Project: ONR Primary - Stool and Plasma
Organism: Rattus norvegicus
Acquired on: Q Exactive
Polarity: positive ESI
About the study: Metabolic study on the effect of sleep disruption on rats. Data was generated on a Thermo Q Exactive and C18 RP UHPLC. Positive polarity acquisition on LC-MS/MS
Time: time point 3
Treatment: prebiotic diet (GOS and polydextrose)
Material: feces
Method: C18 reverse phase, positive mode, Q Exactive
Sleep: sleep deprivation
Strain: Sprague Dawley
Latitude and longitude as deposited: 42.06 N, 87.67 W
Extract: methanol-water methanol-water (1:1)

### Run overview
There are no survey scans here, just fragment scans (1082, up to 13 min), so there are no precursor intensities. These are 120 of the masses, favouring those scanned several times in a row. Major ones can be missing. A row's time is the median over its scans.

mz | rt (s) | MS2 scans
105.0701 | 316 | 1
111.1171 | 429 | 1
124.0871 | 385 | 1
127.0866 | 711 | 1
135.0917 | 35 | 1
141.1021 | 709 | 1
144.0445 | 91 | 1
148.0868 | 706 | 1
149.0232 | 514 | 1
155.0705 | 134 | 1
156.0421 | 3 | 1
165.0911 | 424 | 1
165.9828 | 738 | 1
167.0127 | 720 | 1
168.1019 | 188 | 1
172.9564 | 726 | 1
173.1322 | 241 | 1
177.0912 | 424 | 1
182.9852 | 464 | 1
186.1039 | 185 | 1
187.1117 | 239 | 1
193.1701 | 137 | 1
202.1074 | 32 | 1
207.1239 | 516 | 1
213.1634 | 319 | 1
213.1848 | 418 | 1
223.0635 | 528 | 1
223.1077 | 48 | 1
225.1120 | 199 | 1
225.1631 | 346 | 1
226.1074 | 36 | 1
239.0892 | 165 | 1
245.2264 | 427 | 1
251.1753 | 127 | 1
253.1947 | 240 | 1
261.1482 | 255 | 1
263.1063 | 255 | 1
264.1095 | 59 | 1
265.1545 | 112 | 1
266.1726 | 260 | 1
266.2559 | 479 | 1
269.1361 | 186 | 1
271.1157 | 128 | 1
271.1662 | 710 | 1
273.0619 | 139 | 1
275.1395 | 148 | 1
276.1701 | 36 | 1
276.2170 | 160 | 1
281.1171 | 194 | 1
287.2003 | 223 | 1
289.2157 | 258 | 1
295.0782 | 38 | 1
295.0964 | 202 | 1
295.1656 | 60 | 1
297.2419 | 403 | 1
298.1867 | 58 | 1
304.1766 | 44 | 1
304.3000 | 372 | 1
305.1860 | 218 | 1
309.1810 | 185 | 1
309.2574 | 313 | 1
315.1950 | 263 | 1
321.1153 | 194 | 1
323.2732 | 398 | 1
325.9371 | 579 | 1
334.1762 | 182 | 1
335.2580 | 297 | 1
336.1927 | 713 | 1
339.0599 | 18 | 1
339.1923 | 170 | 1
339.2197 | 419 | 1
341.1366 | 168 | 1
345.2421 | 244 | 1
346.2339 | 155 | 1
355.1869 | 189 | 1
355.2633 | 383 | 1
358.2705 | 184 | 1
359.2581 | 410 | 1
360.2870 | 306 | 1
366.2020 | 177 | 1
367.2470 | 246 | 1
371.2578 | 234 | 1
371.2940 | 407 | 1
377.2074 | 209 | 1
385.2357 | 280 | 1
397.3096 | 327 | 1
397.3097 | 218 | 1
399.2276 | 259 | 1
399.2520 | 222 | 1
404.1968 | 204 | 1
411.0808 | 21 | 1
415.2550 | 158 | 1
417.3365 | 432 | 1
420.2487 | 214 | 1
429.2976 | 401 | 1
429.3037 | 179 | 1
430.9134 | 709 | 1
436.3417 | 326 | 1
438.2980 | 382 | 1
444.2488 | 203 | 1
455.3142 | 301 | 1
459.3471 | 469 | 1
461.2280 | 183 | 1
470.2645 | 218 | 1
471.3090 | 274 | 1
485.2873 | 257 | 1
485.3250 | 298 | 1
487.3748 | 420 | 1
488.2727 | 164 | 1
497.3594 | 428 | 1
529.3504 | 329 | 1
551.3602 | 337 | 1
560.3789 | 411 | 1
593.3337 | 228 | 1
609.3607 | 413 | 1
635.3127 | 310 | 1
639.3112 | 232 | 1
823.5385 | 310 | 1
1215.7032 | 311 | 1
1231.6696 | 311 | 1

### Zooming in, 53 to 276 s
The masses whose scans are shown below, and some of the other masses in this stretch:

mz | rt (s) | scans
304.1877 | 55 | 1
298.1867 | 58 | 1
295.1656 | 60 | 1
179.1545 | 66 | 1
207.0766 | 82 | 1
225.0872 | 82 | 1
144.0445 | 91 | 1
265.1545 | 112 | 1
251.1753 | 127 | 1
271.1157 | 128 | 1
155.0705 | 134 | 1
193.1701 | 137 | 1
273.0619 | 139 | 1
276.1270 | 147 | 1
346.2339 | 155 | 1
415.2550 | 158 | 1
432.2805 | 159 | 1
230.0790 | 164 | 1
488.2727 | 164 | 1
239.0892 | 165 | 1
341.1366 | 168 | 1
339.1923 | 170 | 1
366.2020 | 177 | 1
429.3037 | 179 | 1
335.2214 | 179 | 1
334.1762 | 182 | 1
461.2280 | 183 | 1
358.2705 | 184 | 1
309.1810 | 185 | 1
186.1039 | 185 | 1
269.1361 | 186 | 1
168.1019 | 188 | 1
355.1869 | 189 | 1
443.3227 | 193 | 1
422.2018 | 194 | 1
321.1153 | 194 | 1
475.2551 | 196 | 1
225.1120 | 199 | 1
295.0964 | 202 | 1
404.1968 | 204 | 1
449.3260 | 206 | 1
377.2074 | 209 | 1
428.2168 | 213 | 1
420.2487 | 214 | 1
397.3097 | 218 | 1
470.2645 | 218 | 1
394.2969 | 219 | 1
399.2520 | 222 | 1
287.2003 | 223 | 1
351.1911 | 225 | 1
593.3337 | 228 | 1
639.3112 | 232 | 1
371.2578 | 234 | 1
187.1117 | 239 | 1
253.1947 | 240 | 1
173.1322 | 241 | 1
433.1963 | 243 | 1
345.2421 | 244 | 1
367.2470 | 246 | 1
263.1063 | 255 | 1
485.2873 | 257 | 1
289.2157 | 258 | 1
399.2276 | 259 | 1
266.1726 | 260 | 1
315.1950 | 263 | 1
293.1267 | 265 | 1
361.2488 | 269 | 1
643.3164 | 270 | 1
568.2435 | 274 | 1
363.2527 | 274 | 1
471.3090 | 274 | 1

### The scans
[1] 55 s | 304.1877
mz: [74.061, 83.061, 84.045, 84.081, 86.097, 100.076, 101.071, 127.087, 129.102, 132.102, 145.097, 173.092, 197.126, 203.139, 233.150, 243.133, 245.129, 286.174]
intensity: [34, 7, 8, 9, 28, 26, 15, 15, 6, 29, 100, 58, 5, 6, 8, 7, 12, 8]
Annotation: Likely formula C13H25N3O5 ([M+H]+, ion C13H26N3O5+). Class: Polypeptides.
Structure candidates for C13H25N3O5 [M+H]+, most likely first:
- Ala-Thr-Leu, CC(C)CC(NC(=O)C(NC(=O)C(C)N)C(C)O)C(=O)O (0.11)
- Thr-Ala-Leu, CC(C)CC(NC(=O)C(C)NC(=O)C(N)C(C)O)C(=O)O (0.06)
- Ala-Thr-Ile, CCC(C)C(NC(=O)C(NC(=O)C(C)N)C(C)O)C(=O)O (0.04)
- other (0.79)
Peak assignments:
- 243.133 C11H19N2O4+ (loss of C2H7NO)
- 233.150 C10H21N2O4+ (loss of C3H5NO)
- 203.139 C9H19N2O3+
- 173.092 C7H13N2O3+
- 145.097 C6H13N2O2+
- 132.102 C6H14NO2+
- 129.102 C6H13N2O+
- 127.087 C6H11N2O+
- 101.071 C4H9N2O+
- 100.076 C5H10NO+
- 86.097 C5H12N+
- 84.081 C5H10N+
- 84.045 C4H6NO+
- 83.061 C4H7N2+
- 74.061 C3H8NO+

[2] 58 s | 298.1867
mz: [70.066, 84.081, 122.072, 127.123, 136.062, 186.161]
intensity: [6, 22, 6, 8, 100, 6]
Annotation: Small ions: 136.062 C5H6N5+, 127.123 C7H15N2+, 122.072 C6H8N3+, 84.081 C5H10N+. Often a marker: 136.062 (protonated adenine), 84.081 (lysine or pipecolate immonium); isomers are possible. Tentative formulas, best first: C13H24N5O3+, score 0.14. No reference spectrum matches.

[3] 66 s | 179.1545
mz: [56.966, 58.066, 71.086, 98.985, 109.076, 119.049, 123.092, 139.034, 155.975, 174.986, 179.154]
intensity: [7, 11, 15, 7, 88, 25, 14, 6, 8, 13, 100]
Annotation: The ion is C11H19N2+.
Peak assignments:
- 179.154 precursor
- 123.092 C7H11N2+ (loss of C4H8)
- 109.076 C6H9N2+ (loss of C5H10)
- 71.086 C5H11+
- 58.066 C3H8N+

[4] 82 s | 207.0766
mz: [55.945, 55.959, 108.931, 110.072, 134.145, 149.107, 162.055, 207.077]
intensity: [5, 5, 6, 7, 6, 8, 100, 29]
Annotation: Likely formula C10H10N2O3 ([M+H]+, ion C10H11N2O3+).
Peak assignments:
- 207.077 precursor
- 162.055 C9H8NO2+ (loss of CH3NO)

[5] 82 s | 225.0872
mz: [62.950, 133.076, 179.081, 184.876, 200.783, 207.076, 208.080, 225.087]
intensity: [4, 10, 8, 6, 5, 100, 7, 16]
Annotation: Likely formula C10H12N2O4 ([M+H]+, ion C10H13N2O4+).
Structure candidates for C10H12N2O4 [M+H]+, most likely first:
- 3-[5-(2-carboxyethyl)pyrazin-2-yl]propanoic acid, O=C(O)CCc1cnc(CCC(=O)O)cn1 (0.28)
- other (0.72)
Peak assignments:
- 225.087 precursor
- 207.076 C10H11N2O3+ (loss of H2O)
- 179.081 C9H11N2O2+ (loss of CH2O2)
- 133.076 C8H9N2+ (loss of C2H4O4)

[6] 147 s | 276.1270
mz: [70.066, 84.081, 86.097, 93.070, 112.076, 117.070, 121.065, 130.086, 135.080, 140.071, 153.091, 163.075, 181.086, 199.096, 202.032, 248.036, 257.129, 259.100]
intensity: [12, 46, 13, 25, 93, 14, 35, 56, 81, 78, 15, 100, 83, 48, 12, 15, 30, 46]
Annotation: The ion is C12H22NO4S+.
Peak assignments:
- 259.100 C12H19O4S+ (loss of NH3)
- 199.096 C10H15O4+ (loss of C2H7NS)
- 181.086 C10H13O3+
- 163.075 C10H11O2+
- 153.091 C9H13O2+
- 135.080 C9H11O+
- 121.065 C8H9O+
- 117.070 C9H9+
- 93.070 C7H9+

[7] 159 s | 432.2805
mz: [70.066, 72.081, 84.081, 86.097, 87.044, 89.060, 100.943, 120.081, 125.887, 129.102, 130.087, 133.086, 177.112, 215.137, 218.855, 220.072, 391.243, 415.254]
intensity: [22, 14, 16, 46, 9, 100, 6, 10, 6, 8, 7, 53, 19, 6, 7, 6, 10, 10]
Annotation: The ion is C18H42NO10+. Class: Organooxygen compounds.
Peak assignments:
- 415.254 C18H39O10+ (loss of NH3)
- 177.112 C8H17O4+
- 133.086 C6H13O3+
- 89.060 C4H9O2+
- 87.044 C4H7O2+

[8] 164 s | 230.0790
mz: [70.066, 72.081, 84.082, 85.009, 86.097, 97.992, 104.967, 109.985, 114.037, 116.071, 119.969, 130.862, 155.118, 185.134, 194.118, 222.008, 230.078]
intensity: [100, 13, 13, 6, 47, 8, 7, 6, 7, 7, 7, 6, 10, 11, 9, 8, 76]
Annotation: The ion is C11H13NNaO3+. Another ion of the same compound would help confirm this.
Peak assignments:
- 230.078 precursor
- 116.071 C5H10NO2+
- 109.985 C2HNNaO3+
- 84.082 C5H10N+
- 72.081 C4H10N+
- 70.066 C4H8N+

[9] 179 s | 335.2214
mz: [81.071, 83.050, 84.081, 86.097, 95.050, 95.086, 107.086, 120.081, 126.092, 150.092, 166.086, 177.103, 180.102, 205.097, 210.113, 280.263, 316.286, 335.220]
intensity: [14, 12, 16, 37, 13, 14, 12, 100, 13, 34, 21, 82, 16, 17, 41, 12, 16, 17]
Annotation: Small ions: 126.092 C7H12NO+, 120.081 C8H10N+, 107.086 C8H11+, 95.086 C7H11+, 95.050 C6H7O+, 86.097 C5H12N+, 84.081 C5H10N+, 83.050 C5H7O+, 81.071 C6H9+. Often a marker: 120.081 (phenylalanine immonium), 86.097 (leucine or isoleucine immonium), 84.081 (lysine or pipecolate immonium); isomers are possible. No formula scored well. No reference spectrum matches.

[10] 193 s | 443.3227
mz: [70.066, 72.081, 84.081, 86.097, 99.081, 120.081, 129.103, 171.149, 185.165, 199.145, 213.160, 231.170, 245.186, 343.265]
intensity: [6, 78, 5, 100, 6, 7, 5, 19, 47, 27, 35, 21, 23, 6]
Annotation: Likely formula C22H42N4O5 ([M+H]+, ion C22H43N4O5+). Class: Polypeptides.
Peak assignments:
- 245.186 C12H25N2O3+
- 231.170 C11H23N2O3+
- 213.160 C11H21N2O2+
- 199.145 C10H19N2O2+
- 185.165 C10H21N2O+
- 171.149 C9H19N2O+
- 129.103 C6H13N2O+
- 120.081 C8H10N+
- 99.081 C6H11O+
- 86.097 C5H12N+
- 84.081 C5H10N+
- 72.081 C4H10N+
- 70.066 C4H8N+

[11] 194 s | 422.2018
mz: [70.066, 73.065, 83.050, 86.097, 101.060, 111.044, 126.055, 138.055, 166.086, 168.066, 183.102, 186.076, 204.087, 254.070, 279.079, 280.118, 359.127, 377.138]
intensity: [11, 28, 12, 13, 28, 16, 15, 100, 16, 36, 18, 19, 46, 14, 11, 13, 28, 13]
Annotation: Small ions: 168.066 C8H10NO3+, 138.055 C7H8NO2+, 126.055 C6H8NO2+, 111.044 C6H7O2+, 101.060 C5H9O2+, 86.097 C5H12N+, 83.050 C5H7O+, 73.065 C4H9O+. No formula scored well. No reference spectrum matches.

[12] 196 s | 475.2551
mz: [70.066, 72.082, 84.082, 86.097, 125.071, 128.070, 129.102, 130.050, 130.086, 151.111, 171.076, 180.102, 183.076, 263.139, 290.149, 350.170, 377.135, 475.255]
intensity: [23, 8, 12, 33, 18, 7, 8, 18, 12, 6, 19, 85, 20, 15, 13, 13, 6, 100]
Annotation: Small ions: 171.076 C7H11N2O3+, 130.086 C6H12NO2+, 130.050 C5H8NO3+, 125.071 C6H9N2O+, 86.097 C5H12N+, 70.066 C4H8N+. Often a marker: 86.097 (leucine or isoleucine immonium), 70.066 (proline immonium); isomers are possible. Tentative formulas, best first: C24H35N4O6+, score 0.15. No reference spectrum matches.

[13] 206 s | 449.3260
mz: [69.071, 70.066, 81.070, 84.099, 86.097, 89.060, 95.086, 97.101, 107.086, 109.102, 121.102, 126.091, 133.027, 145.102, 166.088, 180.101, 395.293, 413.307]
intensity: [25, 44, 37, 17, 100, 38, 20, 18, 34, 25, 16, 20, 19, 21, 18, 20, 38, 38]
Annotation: Precursor loses 2 H2O to 413.307. Small ions: 145.102 C11H13+, 126.091 C7H12NO+, 121.102 C9H13+, 109.102 C8H13+, 107.086 C8H11+, 97.101 C7H13+, 89.060 C4H9O2+, 86.097 C5H12N+, 81.070 C6H9+, 70.066 C4H8N+. Often a marker: 89.060 (polyethylene glycol unit), 86.097 (leucine or isoleucine immonium), 70.066 (proline immonium); isomers are possible. No formula scored well. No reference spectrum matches.

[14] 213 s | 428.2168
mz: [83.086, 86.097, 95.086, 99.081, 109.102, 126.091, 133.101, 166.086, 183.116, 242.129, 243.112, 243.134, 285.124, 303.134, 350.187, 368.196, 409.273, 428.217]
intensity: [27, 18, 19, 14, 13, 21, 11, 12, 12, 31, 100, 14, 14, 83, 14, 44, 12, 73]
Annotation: Precursor loses C2H4O2 to 368.196. Small ions: 133.101 C10H13+, 126.091 C7H12NO+, 109.102 C8H13+, 99.081 C6H11O+, 95.086 C7H11+, 86.097 C5H12N+, 83.086 C6H11+. Often a marker: 86.097 (leucine or isoleucine immonium); isomers are possible. No formula scored well. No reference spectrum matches.

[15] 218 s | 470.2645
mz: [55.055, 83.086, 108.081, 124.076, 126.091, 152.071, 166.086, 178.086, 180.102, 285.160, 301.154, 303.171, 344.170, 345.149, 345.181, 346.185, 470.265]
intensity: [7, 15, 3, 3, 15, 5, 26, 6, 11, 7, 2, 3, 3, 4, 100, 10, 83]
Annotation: The ion is C26H36N3O5+. May be an in-source fragment.
Peak assignments:
- 470.265 precursor
- 345.181 C19H25N2O4+
- 345.149 C23H21O3+
- 285.160 C17H21N2O2+
- 180.102 C10H14NO2+
- 178.086 C10H12NO2+
- 166.086 C9H12NO2+
- 152.071 C8H10NO2+
- 126.091 C7H12NO+
- 83.086 C6H11+
- 55.055 C4H7+

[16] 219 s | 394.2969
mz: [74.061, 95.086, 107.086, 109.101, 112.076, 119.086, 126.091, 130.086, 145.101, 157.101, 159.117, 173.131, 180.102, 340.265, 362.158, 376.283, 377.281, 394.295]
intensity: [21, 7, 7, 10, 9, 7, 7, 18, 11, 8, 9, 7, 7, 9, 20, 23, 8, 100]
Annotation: Precursor loses 3 H2O to 340.265. Small ions: 159.117 C12H15+, 157.101 C12H13+, 130.086 C6H12NO2+, 119.086 C9H11+, 112.076 C6H10NO+, 109.101 C8H13+, 107.086 C8H11+, 95.086 C7H11+, 74.061 C3H8NO+. No formula scored well. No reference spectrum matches.

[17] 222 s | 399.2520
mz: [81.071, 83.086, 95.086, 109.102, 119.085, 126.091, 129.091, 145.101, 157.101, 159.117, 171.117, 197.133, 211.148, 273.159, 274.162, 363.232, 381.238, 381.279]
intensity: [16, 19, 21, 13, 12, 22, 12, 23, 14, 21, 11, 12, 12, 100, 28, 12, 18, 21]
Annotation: Tentative composition C25H35O4+.
Peak assignments:
- 363.232 C25H31O2+ (loss of 2 H2O)
- 211.148 C16H19+
- 197.133 C15H17+
- 171.117 C13H15+
- 159.117 C12H15+
- 157.101 C12H13+
- 145.101 C11H13+
- 129.091 C7H13O2+
- 119.085 C9H11+
- 109.102 C8H13+
- 95.086 C7H11+
- 83.086 C6H11+
- 81.071 C6H9+

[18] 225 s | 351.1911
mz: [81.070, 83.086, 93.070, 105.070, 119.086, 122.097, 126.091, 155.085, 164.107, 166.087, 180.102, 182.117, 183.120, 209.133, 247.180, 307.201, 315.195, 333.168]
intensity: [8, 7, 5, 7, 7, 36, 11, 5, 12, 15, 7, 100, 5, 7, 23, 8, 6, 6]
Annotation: Tentative composition C18H27N2O5+.
Peak assignments:
- 247.180 C15H23N2O+
- 209.133 C16H17+
- 182.117 C10H16NO2+
- 180.102 C10H14NO2+
- 166.087 C9H12NO2+
- 164.107 C10H14NO+
- 155.085 C12H11+
- 126.091 C7H12NO+
- 122.097 C8H12N+
- 119.086 C9H11+
- 105.070 C8H9+
- 93.070 C7H9+
- 83.086 C6H11+
- 81.070 C6H9+

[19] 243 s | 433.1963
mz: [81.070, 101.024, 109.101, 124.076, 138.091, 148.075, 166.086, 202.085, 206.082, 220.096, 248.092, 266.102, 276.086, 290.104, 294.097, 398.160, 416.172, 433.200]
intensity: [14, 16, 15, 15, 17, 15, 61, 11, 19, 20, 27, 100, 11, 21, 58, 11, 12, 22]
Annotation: The ion is C22H29N2O7+.
Peak assignments:
- 433.200 precursor
- 416.172 C22H26NO7+ (loss of NH3)
- 398.160 C22H24NO6+ (loss of H2O + NH3)
- 294.097 C14H16NO6+
- 248.092 C13H14NO4+
- 206.082 C11H12NO3+
- 166.086 C9H12NO2+
- 148.075 C9H10NO+
- 138.091 C8H12NO+
- 124.076 C7H10NO+
- 109.101 C8H13+
- 101.024 C4H5O3+
- 81.070 C6H9+

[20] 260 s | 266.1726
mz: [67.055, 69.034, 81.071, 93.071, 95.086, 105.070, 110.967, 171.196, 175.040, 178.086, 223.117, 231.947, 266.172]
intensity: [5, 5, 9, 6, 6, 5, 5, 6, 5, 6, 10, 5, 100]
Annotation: Likely formula C13H25NO3 ([M+Na]+, ion C13H25NNaO3+). Class: Fatty Acyls. Another ion of the same compound would help confirm this.
Peak assignments:
- 266.172 precursor
- 105.070 C8H9+
- 95.086 C7H11+
- 93.071 C7H9+
- 81.071 C6H9+
- 69.034 C4H5O+
- 67.055 C5H7+

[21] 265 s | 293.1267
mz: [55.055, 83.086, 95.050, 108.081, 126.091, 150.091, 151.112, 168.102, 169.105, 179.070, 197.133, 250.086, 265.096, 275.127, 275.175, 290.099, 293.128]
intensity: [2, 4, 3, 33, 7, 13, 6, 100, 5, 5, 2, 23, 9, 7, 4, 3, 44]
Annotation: Small ions: 151.112 C10H15O+, 150.091 C9H12NO+, 126.091 C7H12NO+, 108.081 C7H10N+. No formula scored well. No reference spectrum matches.

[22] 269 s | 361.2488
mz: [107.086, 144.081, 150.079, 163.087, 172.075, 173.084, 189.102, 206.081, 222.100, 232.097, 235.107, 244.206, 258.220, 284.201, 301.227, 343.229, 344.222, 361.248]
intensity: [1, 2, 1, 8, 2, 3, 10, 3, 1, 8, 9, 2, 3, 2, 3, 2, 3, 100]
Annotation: Ion C21H33N2O3+; neutral C21H32N2O3, RDBE 7; structure open.
Peak assignments:
- 361.248 precursor
- 344.222 C21H30NO3+ (loss of NH3)
- 301.227 C19H29N2O+ (loss of C2H4O2)
- 284.201 C19H26NO+ (loss of C2H7NO2)
- 244.206 C17H26N+
- 235.107 C12H15N2O3+
- 232.097 C13H14NO3+
- 222.100 C11H14N2O3+•
- 206.081 C11H12NO3+
- 189.102 C11H13N2O+
- 173.084 C11H11NO+•
- 172.075 C11H10NO+
- 163.087 C9H11N2O+
- 150.079 C8H10N2O+•
- 144.081 C10H10N+
- 107.086 C8H11+

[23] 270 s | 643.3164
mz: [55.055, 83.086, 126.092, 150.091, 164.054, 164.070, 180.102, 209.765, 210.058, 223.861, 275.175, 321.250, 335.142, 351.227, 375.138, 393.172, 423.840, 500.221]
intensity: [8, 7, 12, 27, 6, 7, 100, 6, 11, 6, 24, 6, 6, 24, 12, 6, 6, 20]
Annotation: Likely formula C33H46N4O7S ([M+H]+, ion C33H47N4O7S+). Class: Tetrapyrroles and derivatives.
Peak assignments:
- 500.221 C26H34N3O5S+
- 393.172 C24H25O5+
- 375.138 C19H23N2O4S+
- 321.250 C14H33N4O4+
- 275.175 C16H23N2O2+
- 210.058 C10H12NO2S+
- 180.102 C10H14NO2+
- 164.054 C9H10NS+
- 150.091 C9H12NO+
- 126.092 C7H12NO+
- 83.086 C6H11+
- 55.055 C4H7+

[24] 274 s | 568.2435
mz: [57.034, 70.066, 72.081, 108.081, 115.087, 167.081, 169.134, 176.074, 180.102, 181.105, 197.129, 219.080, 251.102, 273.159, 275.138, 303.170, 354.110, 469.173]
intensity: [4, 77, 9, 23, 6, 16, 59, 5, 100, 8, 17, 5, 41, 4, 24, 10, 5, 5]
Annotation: Tentative formulas, best first: C26H31FN9O5+, score 0.87. If right, neutral C26H30FN9O5, [M+H]+. Assuming C26H31FN9O5+: assigned product ions: 469.173 C24H21N8O3+, 354.110 C18H16N3O5+, 275.138 C8H16FN8O2+, 273.159 C9H18FN8O+, 219.080 C16H11O+, 180.102 C10H14NO2+, 169.134 C9H17N2O+, 167.081 C8H11N2O2+, 115.087 C5H11N2O+, 108.081 C7H10N+, 72.081 C4H10N+, 70.066 C4H8N+, 57.034 C3H5O+. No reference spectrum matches.

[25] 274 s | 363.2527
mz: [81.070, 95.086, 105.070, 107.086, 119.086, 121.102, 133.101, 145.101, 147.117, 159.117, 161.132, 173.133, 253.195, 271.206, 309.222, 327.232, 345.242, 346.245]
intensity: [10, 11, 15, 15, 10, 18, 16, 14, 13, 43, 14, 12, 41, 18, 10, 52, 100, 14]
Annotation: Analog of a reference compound (COC(=O)CCC(C)C1CCC2C3CC(=O)C4CC(O)CCC4(C)C3CCC12C); mass difference -42.0470, -C3H6. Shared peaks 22, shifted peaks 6. So [M+H]+ of C22H34O4. The link is tentative.
Peak assignments:
- 345.242 C22H33O3+ (loss of H2O)
- 327.232 C22H31O2+ (loss of 2 H2O)
- 173.133 C13H17+
- 161.132 C12H17+
- 159.117 C12H15+
- 147.117 C11H15+
- 145.101 C11H13+
- 133.101 C10H13+
- 121.102 C9H13+
- 119.086 C9H11+
- 107.086 C8H11+
- 105.070 C8H9+
- 95.086 C7H11+
- 81.070 C6H9+

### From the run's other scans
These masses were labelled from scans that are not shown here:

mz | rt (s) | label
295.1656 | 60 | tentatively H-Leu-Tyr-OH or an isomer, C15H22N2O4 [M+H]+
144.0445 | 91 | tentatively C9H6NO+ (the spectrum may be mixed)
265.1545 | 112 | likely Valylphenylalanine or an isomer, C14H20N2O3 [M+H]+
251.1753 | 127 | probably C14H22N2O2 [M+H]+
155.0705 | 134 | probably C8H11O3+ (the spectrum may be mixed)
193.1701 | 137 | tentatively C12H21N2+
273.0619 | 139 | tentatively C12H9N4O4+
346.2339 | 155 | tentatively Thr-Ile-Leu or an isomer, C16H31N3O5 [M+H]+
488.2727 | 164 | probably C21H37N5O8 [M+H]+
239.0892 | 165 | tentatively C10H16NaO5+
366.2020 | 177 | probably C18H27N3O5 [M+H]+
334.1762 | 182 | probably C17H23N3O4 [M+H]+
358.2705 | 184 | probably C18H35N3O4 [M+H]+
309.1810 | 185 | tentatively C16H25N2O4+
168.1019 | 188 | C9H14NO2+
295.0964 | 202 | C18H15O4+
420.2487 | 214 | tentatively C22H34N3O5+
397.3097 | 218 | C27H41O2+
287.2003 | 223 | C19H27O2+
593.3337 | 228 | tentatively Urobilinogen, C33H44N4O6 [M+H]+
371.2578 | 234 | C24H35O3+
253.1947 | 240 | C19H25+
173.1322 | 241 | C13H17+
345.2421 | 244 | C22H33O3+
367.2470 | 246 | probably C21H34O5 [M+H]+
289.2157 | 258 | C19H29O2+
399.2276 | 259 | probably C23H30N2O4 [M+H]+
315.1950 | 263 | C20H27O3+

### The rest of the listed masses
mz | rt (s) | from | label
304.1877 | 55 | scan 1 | probably C13H25N3O5 [M+H]+
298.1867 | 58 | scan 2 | no label
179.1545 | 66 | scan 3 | C11H19N2+
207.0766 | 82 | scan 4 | probably C10H10N2O3 [M+H]+
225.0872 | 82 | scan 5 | probably C10H12N2O4 [M+H]+
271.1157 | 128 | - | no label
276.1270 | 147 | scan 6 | C12H22NO4S+
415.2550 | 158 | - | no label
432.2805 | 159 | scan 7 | C18H42NO10+
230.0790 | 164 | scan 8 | probably C11H13NNaO3+
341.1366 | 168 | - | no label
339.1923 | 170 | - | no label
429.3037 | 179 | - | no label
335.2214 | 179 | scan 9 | no label
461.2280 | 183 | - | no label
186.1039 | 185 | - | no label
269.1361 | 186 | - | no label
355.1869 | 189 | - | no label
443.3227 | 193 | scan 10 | probably C22H42N4O5 [M+H]+
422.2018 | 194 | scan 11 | no label
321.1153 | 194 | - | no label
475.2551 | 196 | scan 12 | no label
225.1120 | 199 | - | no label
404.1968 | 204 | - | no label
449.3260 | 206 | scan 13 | no label
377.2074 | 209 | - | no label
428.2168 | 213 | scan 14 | no label
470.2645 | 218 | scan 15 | probably C26H36N3O5+
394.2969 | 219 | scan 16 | no label
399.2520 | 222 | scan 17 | tentatively C25H35O4+
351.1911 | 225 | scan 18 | tentatively C18H27N2O5+
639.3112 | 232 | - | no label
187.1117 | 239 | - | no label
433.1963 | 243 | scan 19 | C22H29N2O7+
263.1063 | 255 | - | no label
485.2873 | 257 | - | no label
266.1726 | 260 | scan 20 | probably C13H25NO3 [M+Na]+
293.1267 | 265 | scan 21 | no label
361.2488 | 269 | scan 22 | C21H33N2O3+
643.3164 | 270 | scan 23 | probably C33H46N4O7S [M+H]+
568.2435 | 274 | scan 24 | no label
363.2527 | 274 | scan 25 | probably C22H34O4 [M+H]+
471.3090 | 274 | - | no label